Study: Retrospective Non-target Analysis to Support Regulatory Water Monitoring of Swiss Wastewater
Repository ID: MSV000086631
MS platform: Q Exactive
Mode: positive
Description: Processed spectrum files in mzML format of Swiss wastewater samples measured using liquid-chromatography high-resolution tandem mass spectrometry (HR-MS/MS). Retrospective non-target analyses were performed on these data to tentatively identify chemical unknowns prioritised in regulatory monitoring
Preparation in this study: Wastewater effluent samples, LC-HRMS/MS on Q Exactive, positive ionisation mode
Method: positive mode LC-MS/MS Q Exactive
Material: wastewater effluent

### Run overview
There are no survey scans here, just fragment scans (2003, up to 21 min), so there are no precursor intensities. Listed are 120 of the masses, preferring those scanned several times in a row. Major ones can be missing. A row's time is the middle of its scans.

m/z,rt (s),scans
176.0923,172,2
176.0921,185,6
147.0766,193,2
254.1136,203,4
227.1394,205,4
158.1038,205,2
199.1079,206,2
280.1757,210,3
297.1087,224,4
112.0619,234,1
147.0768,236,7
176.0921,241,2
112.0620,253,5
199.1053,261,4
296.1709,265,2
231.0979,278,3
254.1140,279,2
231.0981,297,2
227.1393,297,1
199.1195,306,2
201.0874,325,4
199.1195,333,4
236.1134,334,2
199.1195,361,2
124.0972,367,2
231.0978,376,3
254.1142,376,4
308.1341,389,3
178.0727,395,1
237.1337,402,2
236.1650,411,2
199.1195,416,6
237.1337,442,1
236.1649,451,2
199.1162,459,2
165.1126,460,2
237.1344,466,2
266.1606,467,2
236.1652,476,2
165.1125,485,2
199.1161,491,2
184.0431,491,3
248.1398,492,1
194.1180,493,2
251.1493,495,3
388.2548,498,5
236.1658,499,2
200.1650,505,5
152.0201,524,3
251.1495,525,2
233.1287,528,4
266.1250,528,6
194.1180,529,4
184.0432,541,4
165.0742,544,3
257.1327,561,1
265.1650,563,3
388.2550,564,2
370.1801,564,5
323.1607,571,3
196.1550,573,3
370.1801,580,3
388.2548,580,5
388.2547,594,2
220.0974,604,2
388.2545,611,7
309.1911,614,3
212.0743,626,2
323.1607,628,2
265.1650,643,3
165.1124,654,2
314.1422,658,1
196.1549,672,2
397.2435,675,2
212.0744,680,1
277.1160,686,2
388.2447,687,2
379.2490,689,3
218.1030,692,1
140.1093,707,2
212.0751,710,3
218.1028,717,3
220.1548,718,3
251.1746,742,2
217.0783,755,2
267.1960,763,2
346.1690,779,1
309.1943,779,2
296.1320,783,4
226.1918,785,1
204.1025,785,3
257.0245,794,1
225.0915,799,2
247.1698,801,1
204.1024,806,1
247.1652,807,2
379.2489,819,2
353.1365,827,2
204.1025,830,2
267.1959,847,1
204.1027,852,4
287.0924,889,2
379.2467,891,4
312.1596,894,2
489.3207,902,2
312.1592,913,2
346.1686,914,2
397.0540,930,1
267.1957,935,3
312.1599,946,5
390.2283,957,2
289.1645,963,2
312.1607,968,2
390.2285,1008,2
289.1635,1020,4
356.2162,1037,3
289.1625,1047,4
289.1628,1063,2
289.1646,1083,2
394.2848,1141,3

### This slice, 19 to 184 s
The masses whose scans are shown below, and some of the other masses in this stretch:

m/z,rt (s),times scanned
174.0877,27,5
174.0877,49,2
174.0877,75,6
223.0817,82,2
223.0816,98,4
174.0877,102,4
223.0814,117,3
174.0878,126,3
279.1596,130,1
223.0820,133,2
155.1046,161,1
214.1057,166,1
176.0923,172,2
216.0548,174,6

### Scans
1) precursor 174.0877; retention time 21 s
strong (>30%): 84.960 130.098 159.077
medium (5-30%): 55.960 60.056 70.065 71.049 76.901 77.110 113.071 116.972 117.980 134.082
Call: Ion formula probably C6H12N3O3+.
Assigned peaks:
134.082 C5H12NO3+ (CN2 lost)
130.098 C5H12N3O+ (CO2 lost)
113.071 C5H9N2O+ (CH3NO2 lost)
71.049 C4H7O+
70.065 C4H8N+
Ranked candidates for C6H11N3O3 [M+H]+:
2-oxoarginine, N=C(N)NCCCC(=O)C(=O)O (33%)
something else (67%)

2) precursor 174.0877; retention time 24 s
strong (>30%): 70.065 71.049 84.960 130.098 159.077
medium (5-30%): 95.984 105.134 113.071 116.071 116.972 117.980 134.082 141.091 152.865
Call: Ion formula probably C6H12N3O3+.
Assigned peaks:
134.082 C5H12NO3+ (CN2 lost)
130.098 C5H12N3O+ (CO2 lost)
116.071 C5H10NO2+ (CH2N2O lost)
113.071 C5H9N2O+ (CH3NO2 lost)
71.049 C4H7O+
70.065 C4H8N+
Ranked candidates for C6H11N3O3 [M+H]+:
2-oxoarginine, N=C(N)NCCCC(=O)C(=O)O (33%)
something else (67%)

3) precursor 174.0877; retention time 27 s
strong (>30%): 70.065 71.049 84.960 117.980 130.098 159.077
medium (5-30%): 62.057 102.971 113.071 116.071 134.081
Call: Ion formula probably C6H12N3O3+.
Assigned peaks:
134.081 C5H12NO3+ (CN2 lost)
130.098 C5H12N3O+ (CO2 lost)
116.071 C5H10NO2+ (CH2N2O lost)
113.071 C5H9N2O+ (CH3NO2 lost)
71.049 C4H7O+
70.065 C4H8N+
Ranked candidates for C6H11N3O3 [M+H]+:
2-oxoarginine, N=C(N)NCCCC(=O)C(=O)O (33%)
something else (67%)

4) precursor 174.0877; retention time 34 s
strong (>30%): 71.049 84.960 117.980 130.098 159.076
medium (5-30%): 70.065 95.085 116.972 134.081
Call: Ion formula probably C6H12N3O3+.
Assigned peaks:
134.081 C5H12NO3+ (CN2 lost)
130.098 C5H12N3O+ (CO2 lost)
71.049 C4H7O+
70.065 C4H8N+
Ranked candidates for C6H11N3O3 [M+H]+:
2-oxoarginine, N=C(N)NCCCC(=O)C(=O)O (33%)
something else (67%)

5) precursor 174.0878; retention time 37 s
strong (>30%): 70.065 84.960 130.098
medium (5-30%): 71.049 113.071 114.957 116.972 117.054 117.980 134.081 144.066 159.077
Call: Ion formula probably C6H12N3O3+.
Assigned peaks:
134.081 C5H12NO3+ (CN2 lost)
130.098 C5H12N3O+ (CO2 lost)
117.054 C5H9O3+ (CH3N3 lost)
113.071 C5H9N2O+ (CH3NO2 lost)
71.049 C4H7O+
70.065 C4H8N+
Ranked candidates for C6H11N3O3 [M+H]+:
2-oxoarginine, N=C(N)NCCCC(=O)C(=O)O (33%)
something else (67%)

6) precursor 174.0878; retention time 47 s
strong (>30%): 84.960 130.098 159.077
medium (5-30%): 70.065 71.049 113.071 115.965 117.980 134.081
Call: Ion formula probably C6H12N3O3+.
Assigned peaks:
134.081 C5H12NO3+ (CN2 lost)
130.098 C5H12N3O+ (CO2 lost)
113.071 C5H9N2O+ (CH3NO2 lost)
71.049 C4H7O+
70.065 C4H8N+
Ranked candidates for C6H11N3O3 [M+H]+:
2-oxoarginine, N=C(N)NCCCC(=O)C(=O)O (33%)
something else (67%)

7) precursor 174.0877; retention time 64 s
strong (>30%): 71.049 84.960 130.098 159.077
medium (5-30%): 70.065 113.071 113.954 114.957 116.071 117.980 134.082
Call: Ion formula probably C6H12N3O3+.
Assigned peaks:
134.082 C5H12NO3+ (CN2 lost)
130.098 C5H12N3O+ (CO2 lost)
116.071 C5H10NO2+ (CH2N2O lost)
113.071 C5H9N2O+ (CH3NO2 lost)
71.049 C4H7O+
70.065 C4H8N+
Ranked candidates for C6H11N3O3 [M+H]+:
2-oxoarginine, N=C(N)NCCCC(=O)C(=O)O (33%)
something else (67%)

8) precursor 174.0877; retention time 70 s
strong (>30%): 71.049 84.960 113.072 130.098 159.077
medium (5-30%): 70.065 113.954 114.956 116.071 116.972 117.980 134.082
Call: Ion formula probably C6H12N3O3+.
Assigned peaks:
134.082 C5H12NO3+ (CN2 lost)
130.098 C5H12N3O+ (CO2 lost)
116.071 C5H10NO2+ (CH2N2O lost)
113.072 C5H9N2O+ (CH3NO2 lost)
71.049 C4H7O+
70.065 C4H8N+
Ranked candidates for C6H11N3O3 [M+H]+:
2-oxoarginine, N=C(N)NCCCC(=O)C(=O)O (33%)
something else (67%)

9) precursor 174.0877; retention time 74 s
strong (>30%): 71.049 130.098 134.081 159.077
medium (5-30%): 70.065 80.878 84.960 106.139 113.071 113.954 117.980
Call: Ion formula probably C6H12N3O3+.
Assigned peaks:
134.081 C5H12NO3+ (CN2 lost)
130.098 C5H12N3O+ (CO2 lost)
113.071 C5H9N2O+ (CH3NO2 lost)
71.049 C4H7O+
70.065 C4H8N+
Ranked candidates for C6H11N3O3 [M+H]+:
2-oxoarginine, N=C(N)NCCCC(=O)C(=O)O (33%)
something else (67%)

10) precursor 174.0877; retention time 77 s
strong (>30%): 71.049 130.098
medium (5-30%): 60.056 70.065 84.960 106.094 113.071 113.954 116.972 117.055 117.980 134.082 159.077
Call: Ion formula probably C6H12N3O3+.
Assigned peaks:
134.082 C5H12NO3+ (CN2 lost)
130.098 C5H12N3O+ (CO2 lost)
117.055 C5H9O3+ (CH3N3 lost)
113.071 C5H9N2O+ (CH3NO2 lost)
71.049 C4H7O+
70.065 C4H8N+
Ranked candidates for C6H11N3O3 [M+H]+:
2-oxoarginine, N=C(N)NCCCC(=O)C(=O)O (33%)
something else (67%)

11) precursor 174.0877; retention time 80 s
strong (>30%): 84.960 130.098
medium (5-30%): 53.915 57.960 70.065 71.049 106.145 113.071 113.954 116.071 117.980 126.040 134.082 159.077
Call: Ion formula probably C6H12N3O3+.
Assigned peaks:
134.082 C5H12NO3+ (CN2 lost)
130.098 C5H12N3O+ (CO2 lost)
116.071 C5H10NO2+ (CH2N2O lost)
113.071 C5H9N2O+ (CH3NO2 lost)
71.049 C4H7O+
70.065 C4H8N+
Ranked candidates for C6H11N3O3 [M+H]+:
2-oxoarginine, N=C(N)NCCCC(=O)C(=O)O (33%)
something else (67%)

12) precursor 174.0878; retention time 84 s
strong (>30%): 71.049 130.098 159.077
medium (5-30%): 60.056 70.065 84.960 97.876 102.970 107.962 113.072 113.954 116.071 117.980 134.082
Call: Ion formula probably C6H12N3O3+.
Assigned peaks:
134.082 C5H12NO3+ (CN2 lost)
130.098 C5H12N3O+ (CO2 lost)
116.071 C5H10NO2+ (CH2N2O lost)
113.072 C5H9N2O+ (CH3NO2 lost)
71.049 C4H7O+
70.065 C4H8N+
Ranked candidates for C6H11N3O3 [M+H]+:
2-oxoarginine, N=C(N)NCCCC(=O)C(=O)O (33%)
something else (67%)

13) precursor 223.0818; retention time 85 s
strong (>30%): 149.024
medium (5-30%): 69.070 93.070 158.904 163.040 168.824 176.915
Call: Unknown.

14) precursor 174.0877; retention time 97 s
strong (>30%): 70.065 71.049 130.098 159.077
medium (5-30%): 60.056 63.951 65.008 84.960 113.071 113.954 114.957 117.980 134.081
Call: Ion formula probably C6H12N3O3+.
Assigned peaks:
134.081 C5H12NO3+ (CN2 lost)
130.098 C5H12N3O+ (CO2 lost)
113.071 C5H9N2O+ (CH3NO2 lost)
71.049 C4H7O+
70.065 C4H8N+
Ranked candidates for C6H11N3O3 [M+H]+:
2-oxoarginine, N=C(N)NCCCC(=O)C(=O)O (33%)
something else (67%)

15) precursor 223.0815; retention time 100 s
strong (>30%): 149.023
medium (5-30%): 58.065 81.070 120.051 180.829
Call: Small ions: 58.065 C3H8N+.

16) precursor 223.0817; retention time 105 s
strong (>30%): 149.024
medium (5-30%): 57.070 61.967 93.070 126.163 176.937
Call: Small ions: 57.070 C4H9+.

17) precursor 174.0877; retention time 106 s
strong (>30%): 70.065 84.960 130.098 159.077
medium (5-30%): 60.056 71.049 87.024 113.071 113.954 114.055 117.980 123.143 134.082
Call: Ion formula probably C6H12N3O3+.
Assigned peaks:
134.082 C5H12NO3+ (CN2 lost)
130.098 C5H12N3O+ (CO2 lost)
114.055 C5H8NO2+ (CH4N2O lost)
113.071 C5H9N2O+ (CH3NO2 lost)
71.049 C4H7O+
70.065 C4H8N+
Ranked candidates for C6H11N3O3 [M+H]+:
2-oxoarginine, N=C(N)NCCCC(=O)C(=O)O (33%)
something else (67%)

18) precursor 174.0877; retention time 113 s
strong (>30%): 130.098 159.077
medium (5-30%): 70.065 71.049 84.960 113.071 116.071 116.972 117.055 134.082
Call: Ion formula probably C6H12N3O3+.
Assigned peaks:
134.082 C5H12NO3+ (CN2 lost)
130.098 C5H12N3O+ (CO2 lost)
117.055 C5H9O3+ (CH3N3 lost)
116.071 C5H10NO2+ (CH2N2O lost)
113.071 C5H9N2O+ (CH3NO2 lost)
71.049 C4H7O+
70.065 C4H8N+
Ranked candidates for C6H11N3O3 [M+H]+:
2-oxoarginine, N=C(N)NCCCC(=O)C(=O)O (33%)
something else (67%)

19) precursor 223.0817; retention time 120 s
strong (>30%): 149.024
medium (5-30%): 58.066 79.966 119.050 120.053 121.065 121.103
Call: Small ions: 58.066 C3H8N+.

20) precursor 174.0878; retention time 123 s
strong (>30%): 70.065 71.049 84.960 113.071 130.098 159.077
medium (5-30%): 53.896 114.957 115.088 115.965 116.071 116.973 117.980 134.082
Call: Ion formula probably C6H12N3O3+.
Assigned peaks:
134.082 C5H12NO3+ (CN2 lost)
130.098 C5H12N3O+ (CO2 lost)
116.071 C5H10NO2+ (CH2N2O lost)
115.088 C5H11N2O+ (CHNO2 lost)
113.071 C5H9N2O+ (CH3NO2 lost)
71.049 C4H7O+
70.065 C4H8N+
Ranked candidates for C6H11N3O3 [M+H]+:
2-oxoarginine, N=C(N)NCCCC(=O)C(=O)O (33%)
something else (67%)

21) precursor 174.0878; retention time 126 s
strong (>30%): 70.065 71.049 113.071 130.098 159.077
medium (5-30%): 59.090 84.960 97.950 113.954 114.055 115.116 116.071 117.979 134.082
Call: Ion formula probably C6H12N3O3+.
Assigned peaks:
134.082 C5H12NO3+ (CN2 lost)
130.098 C5H12N3O+ (CO2 lost)
116.071 C5H10NO2+ (CH2N2O lost)
114.055 C5H8NO2+ (CH4N2O lost)
113.071 C5H9N2O+ (CH3NO2 lost)
71.049 C4H7O+
70.065 C4H8N+
Ranked candidates for C6H11N3O3 [M+H]+:
2-oxoarginine, N=C(N)NCCCC(=O)C(=O)O (33%)
something else (67%)

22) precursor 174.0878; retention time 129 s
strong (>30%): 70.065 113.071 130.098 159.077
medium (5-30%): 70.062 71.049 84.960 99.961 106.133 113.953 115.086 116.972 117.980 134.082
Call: Ion formula probably C6H12N3O3+.
Assigned peaks:
134.082 C5H12NO3+ (CN2 lost)
130.098 C5H12N3O+ (CO2 lost)
115.086 C5H11N2O+ (CHNO2 lost)
113.071 C5H9N2O+ (CH3NO2 lost)
71.049 C4H7O+
70.065 C4H8N+
Ranked candidates for C6H11N3O3 [M+H]+:
2-oxoarginine, N=C(N)NCCCC(=O)C(=O)O (33%)
something else (67%)

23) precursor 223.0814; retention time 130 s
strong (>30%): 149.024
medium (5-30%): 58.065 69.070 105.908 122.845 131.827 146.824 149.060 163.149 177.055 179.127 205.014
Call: Small ions: 58.065 C3H8N+.

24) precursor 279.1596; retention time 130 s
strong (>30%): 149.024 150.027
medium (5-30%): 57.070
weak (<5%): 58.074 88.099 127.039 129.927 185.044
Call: C16H23O4+; most likely C16H22O4 as [M+H]+. No structure assigned.
Assigned peaks:
149.024 C8H5O3+
57.070 C4H9+
Ranked candidates for C16H22O4 [M+H]+:
Dibutyl phthalate, CCCCOC(=O)c1ccccc1C(=O)OCCCC (29%)
Diisobutyl phthalate, CC(C)COC(=O)c1ccccc1C(=O)OCC(C)C (9%)
Octyl hydrogen phthalate, CCCCCCCCOC(=O)c1ccccc1C(=O)O (4%)
something else (58%)

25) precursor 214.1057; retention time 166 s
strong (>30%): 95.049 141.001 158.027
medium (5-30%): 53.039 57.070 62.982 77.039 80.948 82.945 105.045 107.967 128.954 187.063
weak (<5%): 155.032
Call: Small ions: 105.045 C6H5N2+, 95.049 C6H7O+, 77.039 C6H5+, 57.070 C4H9+.

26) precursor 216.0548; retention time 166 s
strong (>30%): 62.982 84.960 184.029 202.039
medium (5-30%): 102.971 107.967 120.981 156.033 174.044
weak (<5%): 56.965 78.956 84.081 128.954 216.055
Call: Probably not a sample metabolite as such: calcium adduct ion, CaC7H14NO4+.

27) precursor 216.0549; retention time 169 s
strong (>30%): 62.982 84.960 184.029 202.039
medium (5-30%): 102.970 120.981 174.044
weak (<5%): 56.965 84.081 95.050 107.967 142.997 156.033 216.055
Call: Probably not a sample metabolite as such: calcium adduct ion, CaC7H14NO4+.

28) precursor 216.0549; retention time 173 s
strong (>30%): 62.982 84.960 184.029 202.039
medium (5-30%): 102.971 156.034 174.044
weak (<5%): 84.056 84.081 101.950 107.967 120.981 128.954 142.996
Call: Probably not a sample metabolite as such: calcium adduct ion, CaC7H14NO4+.

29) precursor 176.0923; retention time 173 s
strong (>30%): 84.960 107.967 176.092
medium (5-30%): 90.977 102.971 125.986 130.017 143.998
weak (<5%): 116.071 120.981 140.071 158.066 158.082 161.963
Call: Ion formula probably C7H14NO4+. This spectrum alone may not be enough to confirm it. Some main peaks are unassigned, so the spectrum may be mixed.

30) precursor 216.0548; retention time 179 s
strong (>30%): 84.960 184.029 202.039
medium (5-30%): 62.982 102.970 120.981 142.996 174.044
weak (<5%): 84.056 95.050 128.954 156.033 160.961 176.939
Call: Probably not a sample metabolite as such: calcium adduct ion, CaC7H14NO4+.

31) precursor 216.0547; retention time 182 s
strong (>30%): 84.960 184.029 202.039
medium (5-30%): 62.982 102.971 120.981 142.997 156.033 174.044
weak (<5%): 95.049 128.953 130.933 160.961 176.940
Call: Probably not a sample metabolite as such: calcium adduct ion, CaC7H14NO4+.

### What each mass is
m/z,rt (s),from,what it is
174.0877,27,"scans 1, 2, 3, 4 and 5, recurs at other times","tentatively C6H12N3O3+ (perhaps background, or a peak's tail)"
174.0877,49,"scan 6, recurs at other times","tentatively C6H12N3O3+ (perhaps background, or a peak's tail)"
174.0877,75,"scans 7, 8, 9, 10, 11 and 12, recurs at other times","tentatively C6H12N3O3+ (perhaps background, or a peak's tail)"
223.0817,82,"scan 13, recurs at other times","unassigned (perhaps background, or a peak's tail)"
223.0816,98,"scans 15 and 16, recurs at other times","unassigned (perhaps background, or a peak's tail)"
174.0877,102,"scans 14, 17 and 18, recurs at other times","tentatively C6H12N3O3+ (perhaps background, or a peak's tail)"
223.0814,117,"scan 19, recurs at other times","unassigned (perhaps background, or a peak's tail)"
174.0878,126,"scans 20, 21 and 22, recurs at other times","tentatively C6H12N3O3+ (perhaps background, or a peak's tail)"
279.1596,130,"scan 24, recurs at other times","probably C16H22O4 [M+H]+ (perhaps background, or a peak's tail)"
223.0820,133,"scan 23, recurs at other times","unassigned (perhaps background, or a peak's tail)"
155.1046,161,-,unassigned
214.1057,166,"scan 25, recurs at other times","unassigned (perhaps background, or a peak's tail)"
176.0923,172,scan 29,tentatively C7H14NO4+ (the spectrum may be mixed)
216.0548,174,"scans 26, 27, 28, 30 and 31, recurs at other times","probably a calcium adduct ion (perhaps background, or a peak's tail)"